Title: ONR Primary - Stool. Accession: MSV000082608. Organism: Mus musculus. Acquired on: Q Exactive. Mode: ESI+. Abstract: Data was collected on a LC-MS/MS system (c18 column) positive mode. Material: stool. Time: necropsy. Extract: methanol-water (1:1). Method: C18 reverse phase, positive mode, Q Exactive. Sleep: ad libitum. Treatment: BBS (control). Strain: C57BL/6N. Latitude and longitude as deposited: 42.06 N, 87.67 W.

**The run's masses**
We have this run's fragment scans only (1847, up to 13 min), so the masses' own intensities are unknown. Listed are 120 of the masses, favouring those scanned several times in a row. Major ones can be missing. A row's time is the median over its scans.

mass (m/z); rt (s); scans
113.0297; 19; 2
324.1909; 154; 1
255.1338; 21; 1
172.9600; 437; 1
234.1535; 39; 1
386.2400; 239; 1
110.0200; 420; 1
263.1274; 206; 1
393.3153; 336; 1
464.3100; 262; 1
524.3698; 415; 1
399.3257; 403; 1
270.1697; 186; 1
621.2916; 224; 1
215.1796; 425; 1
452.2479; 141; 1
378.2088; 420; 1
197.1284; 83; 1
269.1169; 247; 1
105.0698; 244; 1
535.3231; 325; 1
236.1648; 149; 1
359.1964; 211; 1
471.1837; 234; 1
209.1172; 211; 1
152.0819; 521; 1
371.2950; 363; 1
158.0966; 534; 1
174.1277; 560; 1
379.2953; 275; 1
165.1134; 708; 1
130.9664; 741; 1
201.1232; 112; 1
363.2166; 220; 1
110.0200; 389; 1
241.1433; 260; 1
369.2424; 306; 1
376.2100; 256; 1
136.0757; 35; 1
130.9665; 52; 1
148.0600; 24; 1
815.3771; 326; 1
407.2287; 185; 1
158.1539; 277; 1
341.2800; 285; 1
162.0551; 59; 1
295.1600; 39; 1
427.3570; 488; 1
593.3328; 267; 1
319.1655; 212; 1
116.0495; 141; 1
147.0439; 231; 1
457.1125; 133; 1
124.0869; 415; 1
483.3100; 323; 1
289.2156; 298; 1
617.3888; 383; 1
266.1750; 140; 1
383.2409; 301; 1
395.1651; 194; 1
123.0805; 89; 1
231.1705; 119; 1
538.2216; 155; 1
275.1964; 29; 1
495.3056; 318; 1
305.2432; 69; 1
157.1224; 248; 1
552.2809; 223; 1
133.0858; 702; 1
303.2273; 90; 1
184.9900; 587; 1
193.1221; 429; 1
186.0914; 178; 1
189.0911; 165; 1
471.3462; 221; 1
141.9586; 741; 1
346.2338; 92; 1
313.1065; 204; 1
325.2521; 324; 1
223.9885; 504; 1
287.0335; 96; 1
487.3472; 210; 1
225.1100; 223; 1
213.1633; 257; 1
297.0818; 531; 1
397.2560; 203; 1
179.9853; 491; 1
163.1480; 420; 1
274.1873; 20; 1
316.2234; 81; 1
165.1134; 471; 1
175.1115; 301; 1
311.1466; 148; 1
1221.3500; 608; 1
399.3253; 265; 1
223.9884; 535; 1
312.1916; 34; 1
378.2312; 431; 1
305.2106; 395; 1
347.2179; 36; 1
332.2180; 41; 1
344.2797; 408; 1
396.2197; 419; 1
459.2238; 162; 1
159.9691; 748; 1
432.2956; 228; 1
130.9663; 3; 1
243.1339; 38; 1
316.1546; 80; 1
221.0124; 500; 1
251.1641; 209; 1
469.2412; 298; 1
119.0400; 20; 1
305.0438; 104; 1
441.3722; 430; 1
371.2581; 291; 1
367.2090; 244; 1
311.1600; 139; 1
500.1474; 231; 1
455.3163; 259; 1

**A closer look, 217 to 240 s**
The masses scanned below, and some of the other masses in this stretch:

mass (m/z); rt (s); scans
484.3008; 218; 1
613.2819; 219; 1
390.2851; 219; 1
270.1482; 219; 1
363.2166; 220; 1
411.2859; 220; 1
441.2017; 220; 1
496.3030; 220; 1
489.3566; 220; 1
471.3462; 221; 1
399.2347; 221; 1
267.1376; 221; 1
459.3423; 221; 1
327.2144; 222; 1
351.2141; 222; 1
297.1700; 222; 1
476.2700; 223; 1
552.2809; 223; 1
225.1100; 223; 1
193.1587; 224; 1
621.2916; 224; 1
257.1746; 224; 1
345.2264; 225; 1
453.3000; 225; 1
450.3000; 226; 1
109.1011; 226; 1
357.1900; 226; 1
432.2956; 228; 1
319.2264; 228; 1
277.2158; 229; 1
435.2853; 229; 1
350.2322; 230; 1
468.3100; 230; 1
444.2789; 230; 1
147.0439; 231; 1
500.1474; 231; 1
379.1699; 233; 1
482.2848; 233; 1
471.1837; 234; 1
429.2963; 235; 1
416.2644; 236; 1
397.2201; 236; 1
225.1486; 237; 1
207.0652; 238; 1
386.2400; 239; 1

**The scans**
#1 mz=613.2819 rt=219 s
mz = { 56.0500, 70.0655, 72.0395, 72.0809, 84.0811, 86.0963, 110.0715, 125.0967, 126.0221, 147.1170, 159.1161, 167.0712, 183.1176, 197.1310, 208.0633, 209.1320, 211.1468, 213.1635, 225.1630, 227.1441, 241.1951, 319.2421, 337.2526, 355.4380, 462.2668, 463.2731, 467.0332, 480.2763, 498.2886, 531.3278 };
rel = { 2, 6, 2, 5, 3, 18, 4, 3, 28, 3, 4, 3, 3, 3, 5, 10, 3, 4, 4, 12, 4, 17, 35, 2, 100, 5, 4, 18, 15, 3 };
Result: The ion is C26H49N2O10S2+. Class: Steroids and steroid derivatives.
Peak assignments: 70.0655 C4H8N+; 72.0809 C4H10N+; 86.0963 C5H12N+; 126.0221 C2H8NO3S+; 208.0633 C7H14NO4S+; 213.1635 C16H21+; 227.1441 C16H19O+

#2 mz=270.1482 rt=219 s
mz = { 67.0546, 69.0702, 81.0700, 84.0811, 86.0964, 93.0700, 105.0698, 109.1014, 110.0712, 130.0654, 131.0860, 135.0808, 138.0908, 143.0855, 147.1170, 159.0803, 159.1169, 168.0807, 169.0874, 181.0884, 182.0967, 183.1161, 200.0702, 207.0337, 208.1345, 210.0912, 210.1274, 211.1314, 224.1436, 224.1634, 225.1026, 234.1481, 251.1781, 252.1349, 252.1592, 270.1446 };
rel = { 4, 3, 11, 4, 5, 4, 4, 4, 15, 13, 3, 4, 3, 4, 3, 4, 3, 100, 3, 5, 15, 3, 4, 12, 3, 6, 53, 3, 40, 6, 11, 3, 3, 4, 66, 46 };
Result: The ion is C17H20NO2+. This scan alone may not settle the call.
Peak assignments: 67.0546 C5H7+; 81.0700 C6H9+ (C11H11NO2 lost); 86.0964 C5H12N+ (C12H8O2 lost); 105.0698 C8H9+ (C9H11NO2 lost); 130.0654 C9H8N+ (C8H12O2 lost); 159.0803 C11H11O+ (C6H9NO lost); 168.0807 C12H10N+ (C5H10O2 lost); 182.0967 C13H12N+ (C4H8O2 lost); 210.0912 C14H12NO+ (C3H8O lost); 210.1274 C15H16N+ (C2H4O2 lost); 224.1436 C16H18N+ (CH2O2 lost)

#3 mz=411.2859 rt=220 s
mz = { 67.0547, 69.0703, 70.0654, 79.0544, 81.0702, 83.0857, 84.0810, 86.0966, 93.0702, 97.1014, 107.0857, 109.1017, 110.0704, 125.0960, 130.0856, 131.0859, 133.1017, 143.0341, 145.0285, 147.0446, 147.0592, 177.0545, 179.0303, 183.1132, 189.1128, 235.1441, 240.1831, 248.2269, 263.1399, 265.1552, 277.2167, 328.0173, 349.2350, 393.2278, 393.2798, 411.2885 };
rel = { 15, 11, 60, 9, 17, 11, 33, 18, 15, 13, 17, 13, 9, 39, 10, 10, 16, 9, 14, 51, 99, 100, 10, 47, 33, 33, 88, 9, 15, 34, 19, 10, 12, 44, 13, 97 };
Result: Tentative composition C22H39N2O5+. This scan alone may not settle the call.
Peak assignments: 67.0547 C5H7+; 69.0703 C5H9+; 70.0654 C4H8N+; 79.0544 C6H7+; 81.0702 C6H9+; 83.0857 C6H11+; 84.0810 C5H10N+; 86.0966 C5H12N+; 93.0702 C7H9+; 97.1014 C7H13+; 107.0857 C8H11+; 109.1017 C8H13+; 125.0960 C8H13O+; 130.0856 C6H12NO2+; 131.0859 C10H11+; 133.1017 C10H13+; 143.0341 C6H7O4+; 145.0285 C9H5O2+; 147.0446 C9H7O2+; 177.0545 C10H9O3+; 183.1132 C9H15N2O2+; 189.1128 C9H17O4+; 235.1441 C13H19N2O2+ (C9H20O3 lost); 265.1552 C14H21N2O3+ (C8H18O2 lost); 277.2167 C18H29O2+ (C4H10N2O3 lost); 411.2885 C22H39N2O5+ (precursor)

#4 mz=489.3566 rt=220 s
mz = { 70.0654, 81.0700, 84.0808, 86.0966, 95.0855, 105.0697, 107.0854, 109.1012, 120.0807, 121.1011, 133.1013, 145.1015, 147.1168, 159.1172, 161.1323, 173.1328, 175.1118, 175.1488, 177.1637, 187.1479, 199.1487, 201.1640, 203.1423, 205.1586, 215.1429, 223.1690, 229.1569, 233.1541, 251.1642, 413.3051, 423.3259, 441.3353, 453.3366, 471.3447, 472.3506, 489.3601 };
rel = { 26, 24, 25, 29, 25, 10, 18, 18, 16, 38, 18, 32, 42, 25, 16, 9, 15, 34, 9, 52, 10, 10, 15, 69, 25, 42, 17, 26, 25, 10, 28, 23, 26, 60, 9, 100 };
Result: Mass differences fit 2 H2O to 453.3366. By mass alone: 173.1328 C13H17+, 161.1323 C12H17+, 159.1172 C12H15+, 147.1168 C11H15+, 145.1015 C11H13+, 133.1013 C10H13+, 121.1011 C9H13+, 120.0807 C8H10N+, 109.1012 C8H13+, 107.0854 C8H11+, 105.0697 C8H9+, 95.0855 C7H11+, 86.0966 C5H12N+, 84.0808 C5H10N+, 81.0700 C6H9+, 70.0654 C4H8N+. Commonly read as 120.0807 (phenylalanine immonium), 86.0966 (leucine or isoleucine immonium), 84.0808 (lysine or pipecolate immonium), though other structures fit. Formula: undetermined. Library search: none.

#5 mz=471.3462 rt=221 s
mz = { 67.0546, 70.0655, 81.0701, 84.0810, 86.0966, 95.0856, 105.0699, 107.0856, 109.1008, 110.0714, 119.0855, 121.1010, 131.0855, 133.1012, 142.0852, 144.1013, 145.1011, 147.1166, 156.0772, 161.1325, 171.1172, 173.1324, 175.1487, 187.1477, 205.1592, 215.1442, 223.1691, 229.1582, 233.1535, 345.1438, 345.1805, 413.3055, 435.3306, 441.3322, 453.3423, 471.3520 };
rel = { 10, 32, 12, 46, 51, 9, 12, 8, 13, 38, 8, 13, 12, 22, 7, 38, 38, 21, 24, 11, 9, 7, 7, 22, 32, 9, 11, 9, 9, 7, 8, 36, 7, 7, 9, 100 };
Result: By mass alone: 173.1324 C13H17+, 171.1172 C13H15+, 161.1325 C12H17+, 147.1166 C11H15+, 145.1011 C11H13+, 133.1012 C10H13+, 131.0855 C10H11+, 121.1010 C9H13+, 119.0855 C9H11+, 110.0714 C5H8N3+, 109.1008 C8H13+, 107.0856 C8H11+, 105.0699 C8H9+, 95.0856 C7H11+, 86.0966 C5H12N+, 84.0810 C5H10N+, 81.0701 C6H9+, 70.0655 C4H8N+, 67.0546 C5H7+. Commonly read as 110.0714 (histidine immonium), 86.0966 (leucine or isoleucine immonium), 84.0810 (lysine or pipecolate immonium), though other structures fit. Formula: undetermined. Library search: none.

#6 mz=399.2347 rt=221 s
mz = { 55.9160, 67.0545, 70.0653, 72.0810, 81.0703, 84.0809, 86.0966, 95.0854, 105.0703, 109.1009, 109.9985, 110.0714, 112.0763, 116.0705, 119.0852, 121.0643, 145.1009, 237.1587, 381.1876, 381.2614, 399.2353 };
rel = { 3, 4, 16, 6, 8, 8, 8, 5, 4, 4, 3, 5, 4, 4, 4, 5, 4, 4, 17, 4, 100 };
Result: Tentative composition C17H31N6O5+. The call may need more than this one scan.
Peak assignments: 67.0545 C5H7+; 70.0653 C4H8N+; 72.0810 C4H10N+; 81.0703 C6H9+; 84.0809 C5H10N+; 86.0966 C5H12N+; 95.0854 C7H11+; 105.0703 C8H9+; 109.1009 C8H13+; 109.9985 C3N3O2+; 110.0714 C5H8N3+; 112.0763 C6H10NO+; 116.0705 C5H10NO2+; 119.0852 C9H11+; 121.0643 C8H9O+; 145.1009 C11H13+; 399.2353 C17H31N6O5+ (precursor)

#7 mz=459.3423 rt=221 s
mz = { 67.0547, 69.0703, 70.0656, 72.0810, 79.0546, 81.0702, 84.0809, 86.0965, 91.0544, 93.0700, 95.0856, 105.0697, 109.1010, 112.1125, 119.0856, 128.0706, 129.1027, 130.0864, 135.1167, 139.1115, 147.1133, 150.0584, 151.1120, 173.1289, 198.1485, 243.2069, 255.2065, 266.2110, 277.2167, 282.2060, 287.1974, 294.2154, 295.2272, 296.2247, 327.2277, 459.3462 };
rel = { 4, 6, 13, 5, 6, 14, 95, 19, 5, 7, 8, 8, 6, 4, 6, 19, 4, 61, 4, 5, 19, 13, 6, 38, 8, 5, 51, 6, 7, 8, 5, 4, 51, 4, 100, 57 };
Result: Formula candidates: C24H47N2O6+, score 0.69. Under C24H47N2O6+: assigned ions: 327.2277 C17H31N2O4+, 295.2272 C18H31O3+, 287.1974 C14H27N2O4+, 282.2060 C16H28NO3+, 266.2110 C16H28NO2+, 255.2065 C14H27N2O2+, 243.2069 C13H27N2O2+, 198.1485 C11H20NO2+, 173.1289 C8H17N2O2+, 151.1120 C10H15O+, 147.1133 C6H15N2O2+, 139.1115 C9H15O+, 135.1167 C10H15+, 130.0864 C6H12NO2+, 129.1027 C6H13N2O+, 128.0706 C6H10NO2+, 119.0856 C9H11+, 112.1125 C7H14N+, 109.1010 C8H13+, 105.0697 C8H9+, 95.0856 C7H11+, 93.0700 C7H9+, 91.0544 C7H7+, 86.0965 C5H12N+, 84.0809 C5H10N+, 81.0702 C6H9+, 79.0546 C6H7+, 72.0810 C4H10N+, 70.0656 C4H8N+, 69.0703 C5H9+, 67.0547 C5H7+. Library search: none.

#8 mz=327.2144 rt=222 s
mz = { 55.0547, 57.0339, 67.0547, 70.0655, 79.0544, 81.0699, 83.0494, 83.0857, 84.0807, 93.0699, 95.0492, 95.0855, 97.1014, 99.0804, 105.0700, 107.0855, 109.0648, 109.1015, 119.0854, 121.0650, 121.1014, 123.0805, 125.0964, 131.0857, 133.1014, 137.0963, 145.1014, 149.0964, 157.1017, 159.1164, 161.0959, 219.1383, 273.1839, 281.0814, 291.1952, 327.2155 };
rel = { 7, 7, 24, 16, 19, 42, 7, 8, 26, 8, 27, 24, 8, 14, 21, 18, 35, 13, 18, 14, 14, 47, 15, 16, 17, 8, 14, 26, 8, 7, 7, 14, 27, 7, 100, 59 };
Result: Mass differences fit 3 H2O to 273.1839. By mass alone: 159.1164 C12H15+, 157.1017 C12H13+, 145.1014 C11H13+, 133.1014 C10H13+, 131.0857 C10H11+, 125.0964 C8H13O+, 123.0805 C8H11O+, 121.1014 C9H13+, 121.0650 C8H9O+, 119.0854 C9H11+, 109.1015 C8H13+, 109.0648 C7H9O+, 107.0855 C8H11+, 105.0700 C8H9+, 99.0804 C6H11O+, 97.1014 C7H13+, 95.0855 C7H11+, 95.0492 C6H7O+, 93.0699 C7H9+, 84.0807 C5H10N+, 83.0857 C6H11+, 83.0494 C5H7O+, 81.0699 C6H9+, 79.0544 C6H7+, 70.0655 C4H8N+, 67.0547 C5H7+, 57.0339 C3H5O+, 55.0547 C4H7+. Commonly read as 84.0807 (lysine or pipecolate immonium), 70.0655 (proline immonium), though other structures fit. Formula: undetermined. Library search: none.

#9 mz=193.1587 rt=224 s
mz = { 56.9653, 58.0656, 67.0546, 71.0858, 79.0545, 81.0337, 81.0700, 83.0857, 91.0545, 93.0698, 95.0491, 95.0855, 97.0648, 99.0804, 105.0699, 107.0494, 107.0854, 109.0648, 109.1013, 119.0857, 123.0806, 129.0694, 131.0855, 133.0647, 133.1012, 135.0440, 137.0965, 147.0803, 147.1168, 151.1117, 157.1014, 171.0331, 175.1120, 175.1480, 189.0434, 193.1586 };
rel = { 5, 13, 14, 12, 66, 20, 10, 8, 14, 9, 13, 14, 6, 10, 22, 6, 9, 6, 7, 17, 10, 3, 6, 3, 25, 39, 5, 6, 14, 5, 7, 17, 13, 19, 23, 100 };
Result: The ion is C13H21O+.
Peak assignments: 67.0546 C5H7+ (C8H14O lost); 71.0858 C5H11+ (C8H10O lost); 79.0545 C6H7+ (C7H14O lost); 81.0337 C5H5O+ (C8H16 lost); 81.0700 C6H9+ (C7H12O lost); 83.0857 C6H11+ (C7H10O lost); 91.0545 C7H7+ (C6H14O lost); 93.0698 C7H9+ (C6H12O lost); 95.0491 C6H7O+ (C7H14 lost); 95.0855 C7H11+ (C6H10O lost); 97.0648 C6H9O+ (C7H12 lost); 99.0804 C6H11O+ (C7H10 lost); 105.0699 C8H9+ (C5H12O lost); 107.0494 C7H7O+ (C6H14 lost); 107.0854 C8H11+ (C5H10O lost); 109.0648 C7H9O+ (C6H12 lost); 109.1013 C8H13+ (C5H8O lost); 119.0857 C9H11+ (C4H10O lost); 123.0806 C8H11O+ (C5H10 lost); 131.0855 C10H11+; 133.1012 C10H13+ (C3H8O lost); 137.0965 C9H13O+ (C4H8 lost); 147.1168 C11H15+ (C2H6O lost); 151.1117 C10H15O+ (C3H6 lost); 175.1480 C13H19+ (H2O lost); 193.1586 C13H21O+ (precursor)

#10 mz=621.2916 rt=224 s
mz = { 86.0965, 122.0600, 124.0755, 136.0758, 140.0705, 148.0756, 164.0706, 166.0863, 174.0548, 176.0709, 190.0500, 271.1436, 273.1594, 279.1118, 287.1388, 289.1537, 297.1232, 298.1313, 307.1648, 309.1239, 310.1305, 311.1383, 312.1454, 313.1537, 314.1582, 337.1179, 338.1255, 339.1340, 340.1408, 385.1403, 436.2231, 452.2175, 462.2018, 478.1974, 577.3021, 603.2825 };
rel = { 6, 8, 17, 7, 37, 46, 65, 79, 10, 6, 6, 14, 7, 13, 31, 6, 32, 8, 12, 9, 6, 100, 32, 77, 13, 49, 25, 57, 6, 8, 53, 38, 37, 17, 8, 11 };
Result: C33H41N4O8+; most likely C33H40N4O8 as [M+H]+. No structure assigned. Class: Tetrapyrroles and derivatives.
Peak assignments: 86.0965 C5H12N+; 122.0600 C7H8NO+; 124.0755 C7H10NO+; 136.0758 C8H10NO+; 140.0705 C7H10NO2+; 148.0756 C9H10NO+; 164.0706 C9H10NO2+; 166.0863 C9H12NO2+; 174.0548 C10H8NO2+; 176.0709 C10H10NO2+; 190.0500 C10H8NO3+; 271.1436 C16H19N2O2+; 273.1594 C16H21N2O2+; 279.1118 C17H15N2O2+; 287.1388 C16H19N2O3+; 289.1537 C16H21N2O3+; 297.1232 C17H17N2O3+; 307.1648 C16H23N2O4+; 309.1239 C18H17N2O3+; 311.1383 C18H19N2O3+; 312.1454 C15H22NO6+; 313.1537 C18H21N2O3+; 337.1179 C19H17N2O4+; 338.1255 C19H18N2O4+•; 339.1340 C19H19N2O4+; 385.1403 C20H21N2O6+; 436.2231 C25H30N3O4+ (C8H11NO4 lost); 452.2175 C25H30N3O5+ (C8H11NO3 lost); 462.2018 C26H28N3O5+ (C7H13NO3 lost); 478.1974 C26H28N3O6+ (C7H13NO2 lost); 577.3021 C32H41N4O6+ (CO2 lost); 603.2825 C33H39N4O7+ (H2O lost)

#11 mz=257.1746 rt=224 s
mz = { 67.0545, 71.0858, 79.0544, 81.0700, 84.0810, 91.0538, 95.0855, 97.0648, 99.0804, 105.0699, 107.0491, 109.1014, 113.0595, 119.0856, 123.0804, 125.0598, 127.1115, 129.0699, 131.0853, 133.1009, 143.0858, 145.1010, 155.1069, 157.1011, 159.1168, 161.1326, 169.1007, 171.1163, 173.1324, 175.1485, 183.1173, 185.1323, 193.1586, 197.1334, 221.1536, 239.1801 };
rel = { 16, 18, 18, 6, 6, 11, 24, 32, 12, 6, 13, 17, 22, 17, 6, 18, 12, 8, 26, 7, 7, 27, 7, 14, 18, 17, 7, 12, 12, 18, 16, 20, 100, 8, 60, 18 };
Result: The ion is C14H25O4+.
Peak assignments: 67.0545 C5H7+ (C9H18O4 lost); 71.0858 C5H11+ (C9H14O4 lost); 79.0544 C6H7+ (C8H18O4 lost); 81.0700 C6H9+ (C8H16O4 lost); 91.0538 C7H7+; 95.0855 C7H11+ (C7H14O4 lost); 97.0648 C6H9O+ (C8H16O3 lost); 99.0804 C6H11O+ (C8H14O3 lost); 105.0699 C8H9+; 107.0491 C7H7O+; 109.1014 C8H13+ (C6H12O4 lost); 113.0595 C6H9O2+ (C8H16O2 lost); 119.0856 C9H11+; 123.0804 C8H11O+ (C6H14O3 lost); 125.0598 C7H9O2+ (C7H16O2 lost); 127.1115 C8H15O+ (C6H10O3 lost); 129.0699 C10H9+; 131.0853 C10H11+; 133.1009 C10H13+; 143.0858 C11H11+; 145.1010 C11H13+; 155.1069 C9H15O2+ (C5H10O2 lost); 157.1011 C12H13+; 159.1168 C12H15+; 161.1326 C12H17+; 169.1007 C13H13+; 171.1163 C13H15+; 173.1324 C13H17+; 175.1485 C13H19+; 185.1323 C14H17+; 193.1586 C13H21O+ (CH2O2 + H2O lost); 221.1536 C14H21O2+ (2 H2O lost)

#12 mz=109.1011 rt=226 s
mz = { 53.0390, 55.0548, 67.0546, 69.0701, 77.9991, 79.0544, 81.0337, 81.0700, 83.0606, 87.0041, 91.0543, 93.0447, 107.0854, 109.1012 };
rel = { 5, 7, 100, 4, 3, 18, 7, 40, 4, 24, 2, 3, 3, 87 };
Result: The ion is C8H13+.
Peak assignments: 53.0390 C4H5+ (C4H8 lost); 55.0548 C4H7+ (C4H6 lost); 67.0546 C5H7+ (C3H6 lost); 79.0544 C6H7+ (C2H6 lost); 81.0700 C6H9+ (C2H4 lost); 109.1012 C8H13+ (precursor)

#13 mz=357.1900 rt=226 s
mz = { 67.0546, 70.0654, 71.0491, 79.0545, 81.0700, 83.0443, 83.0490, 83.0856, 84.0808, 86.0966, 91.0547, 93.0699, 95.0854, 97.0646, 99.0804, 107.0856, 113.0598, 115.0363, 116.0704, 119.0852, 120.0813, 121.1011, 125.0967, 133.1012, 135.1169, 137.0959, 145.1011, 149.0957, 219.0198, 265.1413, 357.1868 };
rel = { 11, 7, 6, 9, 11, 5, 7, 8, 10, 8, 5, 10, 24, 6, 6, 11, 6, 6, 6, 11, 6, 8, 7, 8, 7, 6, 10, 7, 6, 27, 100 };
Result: By mass alone: 145.1011 C11H13+, 135.1169 C10H15+, 133.1012 C10H13+, 125.0967 C8H13O+, 121.1011 C9H13+, 120.0813 C8H10N+, 119.0852 C9H11+, 116.0704 C5H10NO2+, 113.0598 C6H9O2+, 107.0856 C8H11+, 99.0804 C6H11O+, 95.0854 C7H11+, 93.0699 C7H9+, 91.0547 C7H7+, 86.0966 C5H12N+, 84.0808 C5H10N+, 83.0856 C6H11+, 83.0490 C5H7O+, 81.0700 C6H9+, 79.0545 C6H7+, 71.0491 C4H7O+, 70.0654 C4H8N+, 67.0546 C5H7+. Commonly read as 120.0813 (phenylalanine immonium), 91.0547 (benzyl or tropylium), 86.0966 (leucine or isoleucine immonium), though other structures fit. Formula: undetermined. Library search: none.

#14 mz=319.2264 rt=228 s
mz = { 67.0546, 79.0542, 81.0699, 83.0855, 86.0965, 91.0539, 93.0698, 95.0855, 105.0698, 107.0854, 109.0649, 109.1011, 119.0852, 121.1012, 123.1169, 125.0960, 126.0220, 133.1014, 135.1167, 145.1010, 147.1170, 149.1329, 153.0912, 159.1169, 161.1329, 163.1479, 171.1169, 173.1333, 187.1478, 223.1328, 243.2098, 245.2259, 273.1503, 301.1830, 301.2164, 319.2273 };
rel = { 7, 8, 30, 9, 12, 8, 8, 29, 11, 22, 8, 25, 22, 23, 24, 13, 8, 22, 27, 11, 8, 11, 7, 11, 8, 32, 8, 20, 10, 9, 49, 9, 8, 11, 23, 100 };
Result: Level 4: C20H31O3+.
Peak assignments: 67.0546 C5H7+; 79.0542 C6H7+; 81.0699 C6H9+; 83.0855 C6H11+; 91.0539 C7H7+; 93.0698 C7H9+; 95.0855 C7H11+; 105.0698 C8H9+; 107.0854 C8H11+; 109.0649 C7H9O+; 109.1011 C8H13+; 119.0852 C9H11+; 121.1012 C9H13+ (C11H18O3 lost); 123.1169 C9H15+ (C11H16O3 lost); 125.0960 C8H13O+ (C12H18O2 lost); 133.1014 C10H13+ (C10H18O3 lost); 135.1167 C10H15+ (C10H16O3 lost); 145.1010 C11H13+ (C9H18O3 lost); 147.1170 C11H15+ (C9H16O3 lost); 149.1329 C11H17+ (C9H14O3 lost); 153.0912 C9H13O2+ (C11H18O lost); 159.1169 C12H15+ (C8H16O3 lost); 161.1329 C12H17+ (C8H14O3 lost); 163.1479 C12H19+ (C8H12O3 lost); 171.1169 C13H15+ (C7H16O3 lost); 173.1333 C13H17+ (C7H14O3 lost); 187.1478 C14H19+ (C6H12O3 lost); 223.1328 C13H19O3+ (C7H12 lost); 243.2098 C18H27+ (C2H4O3 lost); 245.2259 C18H29+ (C2H2O3 lost); 301.2164 C20H29O2+ (H2O lost); 319.2273 C20H31O3+ (precursor)

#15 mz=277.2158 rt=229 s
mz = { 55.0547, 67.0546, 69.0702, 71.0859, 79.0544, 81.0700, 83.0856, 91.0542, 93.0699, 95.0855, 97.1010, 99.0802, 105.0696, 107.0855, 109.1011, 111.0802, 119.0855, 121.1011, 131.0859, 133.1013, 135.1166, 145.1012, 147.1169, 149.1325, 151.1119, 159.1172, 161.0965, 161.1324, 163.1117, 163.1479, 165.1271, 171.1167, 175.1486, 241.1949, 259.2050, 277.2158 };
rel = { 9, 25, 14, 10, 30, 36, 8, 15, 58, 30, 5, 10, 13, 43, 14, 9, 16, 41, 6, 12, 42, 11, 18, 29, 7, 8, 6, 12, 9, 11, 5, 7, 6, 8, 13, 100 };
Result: The ion is C18H29O2+.
Peak assignments: 55.0547 C4H7+; 67.0546 C5H7+; 69.0702 C5H9+; 71.0859 C5H11+; 79.0544 C6H7+ (C12H22O2 lost); 81.0700 C6H9+ (C12H20O2 lost); 83.0856 C6H11+ (C12H18O2 lost); 91.0542 C7H7+ (C11H22O2 lost); 93.0699 C7H9+ (C11H20O2 lost); 95.0855 C7H11+ (C11H18O2 lost); 97.1010 C7H13+ (C11H16O2 lost); 99.0802 C6H11O+ (C12H18O lost); 105.0696 C8H9+ (C10H20O2 lost); 107.0855 C8H11+ (C10H18O2 lost); 109.1011 C8H13+ (C10H16O2 lost); 111.0802 C7H11O+ (C11H18O lost); 119.0855 C9H11+ (C9H18O2 lost); 121.1011 C9H13+ (C9H16O2 lost); 131.0859 C10H11+ (C8H18O2 lost); 133.1013 C10H13+ (C8H16O2 lost); 135.1166 C10H15+ (C8H14O2 lost); 145.1012 C11H13+ (C7H16O2 lost); 147.1169 C11H15+ (C7H14O2 lost); 149.1325 C11H17+ (C7H12O2 lost); 151.1119 C10H15O+ (C8H14O lost); 159.1172 C12H15+ (C6H14O2 lost); 161.0965 C11H13O+ (C7H16O lost); 161.1324 C12H17+ (C6H12O2 lost); 163.1117 C11H15O+ (C7H14O lost); 163.1479 C12H19+ (C6H10O2 lost); 165.1271 C11H17O+ (C7H12O lost); 175.1486 C13H19+ (C5H10O2 lost); 241.1949 C18H25+ (2 H2O lost); 259.2050 C18H27O+ (H2O lost); 277.2158 C18H29O2+ (precursor)

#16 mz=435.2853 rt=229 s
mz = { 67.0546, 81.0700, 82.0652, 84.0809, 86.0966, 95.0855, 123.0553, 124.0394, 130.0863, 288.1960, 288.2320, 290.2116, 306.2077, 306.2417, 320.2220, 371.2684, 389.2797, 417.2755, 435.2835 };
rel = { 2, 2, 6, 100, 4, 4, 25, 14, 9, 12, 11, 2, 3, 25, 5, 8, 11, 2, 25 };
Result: The ion is C24H39N2O5+.
Peak assignments: 82.0652 C5H8N+; 84.0809 C5H10N+; 123.0553 C6H7N2O+; 124.0394 C6H6NO2+; 130.0863 C6H12NO2+; 288.1960 C18H26NO2+ (C6H13NO3 lost); 288.2320 C19H30NO+ (C5H9NO4 lost); 306.2417 C19H32NO2+ (C5H7NO3 lost); 320.2220 C19H30NO3+ (C5H9NO2 lost); 371.2684 C23H35N2O2+ (CH2O2 + H2O lost); 389.2797 C23H37N2O3+ (CH2O2 lost); 435.2835 C24H39N2O5+ (precursor)

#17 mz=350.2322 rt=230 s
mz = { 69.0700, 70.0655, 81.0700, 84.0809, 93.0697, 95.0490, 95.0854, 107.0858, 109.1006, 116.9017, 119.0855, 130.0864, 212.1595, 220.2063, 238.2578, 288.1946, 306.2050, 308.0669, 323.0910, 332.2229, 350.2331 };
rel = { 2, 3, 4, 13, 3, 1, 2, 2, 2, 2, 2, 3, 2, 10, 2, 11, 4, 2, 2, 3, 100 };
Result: The ion is C20H32NO4+.
Peak assignments: 69.0700 C5H9+; 70.0655 C4H8N+; 81.0700 C6H9+; 84.0809 C5H10N+; 93.0697 C7H9+; 95.0490 C6H7O+; 95.0854 C7H11+; 107.0858 C8H11+; 109.1006 C8H13+; 119.0855 C9H11+; 130.0864 C6H12NO2+; 220.2063 C15H26N+ (C5H6O4 lost); 288.1946 C18H26NO2+ (C2H6O2 lost); 306.2050 C18H28NO3+ (C2H4O lost); 332.2229 C20H30NO3+ (H2O lost); 350.2331 C20H32NO4+ (precursor)

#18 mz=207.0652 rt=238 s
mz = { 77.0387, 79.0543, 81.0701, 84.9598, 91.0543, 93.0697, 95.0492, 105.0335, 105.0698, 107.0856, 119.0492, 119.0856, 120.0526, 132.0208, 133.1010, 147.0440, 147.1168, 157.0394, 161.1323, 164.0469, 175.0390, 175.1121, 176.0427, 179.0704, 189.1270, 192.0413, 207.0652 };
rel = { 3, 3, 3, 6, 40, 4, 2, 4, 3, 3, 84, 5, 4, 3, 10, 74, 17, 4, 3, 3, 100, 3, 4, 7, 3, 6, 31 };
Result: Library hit: Sinapic acid; C11H12O5; [M+H-H2O]+; COc1cc(C=CC(=O)O)cc(OC)c1O.
Peak assignments: 77.0387 C6H5+ phenyl; 91.0543 C7H7+ benzyl/tropylium; 105.0335 C7H5O+ (C4H6O3 lost); 119.0492 C8H7O+ (C3H4O3 lost); 147.0440 C9H7O2+ coumaroyl acylium; 175.0390 C10H7O3+ (CH4O lost); 179.0704 C10H11O3+ (CO lost); 207.0652 C11H11O4+ (precursor)

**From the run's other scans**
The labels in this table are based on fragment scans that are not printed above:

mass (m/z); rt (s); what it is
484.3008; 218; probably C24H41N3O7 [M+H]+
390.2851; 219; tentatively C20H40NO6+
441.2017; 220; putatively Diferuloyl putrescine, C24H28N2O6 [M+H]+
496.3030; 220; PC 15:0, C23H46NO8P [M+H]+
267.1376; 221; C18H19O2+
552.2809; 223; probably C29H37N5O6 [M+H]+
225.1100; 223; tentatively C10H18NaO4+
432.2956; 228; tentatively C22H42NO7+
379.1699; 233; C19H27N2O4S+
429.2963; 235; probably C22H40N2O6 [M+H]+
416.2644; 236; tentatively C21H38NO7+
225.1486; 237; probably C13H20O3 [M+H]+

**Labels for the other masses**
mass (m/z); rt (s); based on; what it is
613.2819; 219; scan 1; C26H49N2O10S2+
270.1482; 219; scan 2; probably C17H20NO2+
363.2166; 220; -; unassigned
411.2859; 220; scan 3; tentatively C22H39N2O5+
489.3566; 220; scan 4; unassigned
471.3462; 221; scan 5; unassigned
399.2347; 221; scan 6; tentatively C17H31N6O5+
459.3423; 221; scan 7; unassigned
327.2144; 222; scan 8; unassigned
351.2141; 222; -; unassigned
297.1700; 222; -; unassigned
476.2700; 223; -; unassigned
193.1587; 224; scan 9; C13H21O+
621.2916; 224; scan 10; probably C33H40N4O8 [M+H]+
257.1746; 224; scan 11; C14H25O4+
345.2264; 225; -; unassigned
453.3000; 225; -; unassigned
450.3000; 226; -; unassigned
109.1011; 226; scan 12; C8H13+
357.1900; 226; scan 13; unassigned
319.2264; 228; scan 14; C20H31O3+
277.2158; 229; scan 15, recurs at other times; C18H29O2+ (perhaps background, or a peak's tail)
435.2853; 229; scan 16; C24H39N2O5+
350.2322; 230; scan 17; C20H32NO4+
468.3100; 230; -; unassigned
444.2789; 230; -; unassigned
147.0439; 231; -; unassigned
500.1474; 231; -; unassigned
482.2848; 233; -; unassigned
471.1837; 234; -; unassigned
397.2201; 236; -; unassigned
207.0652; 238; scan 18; putatively Sinapic acid, C11H12O5 [M+H-H2O]+
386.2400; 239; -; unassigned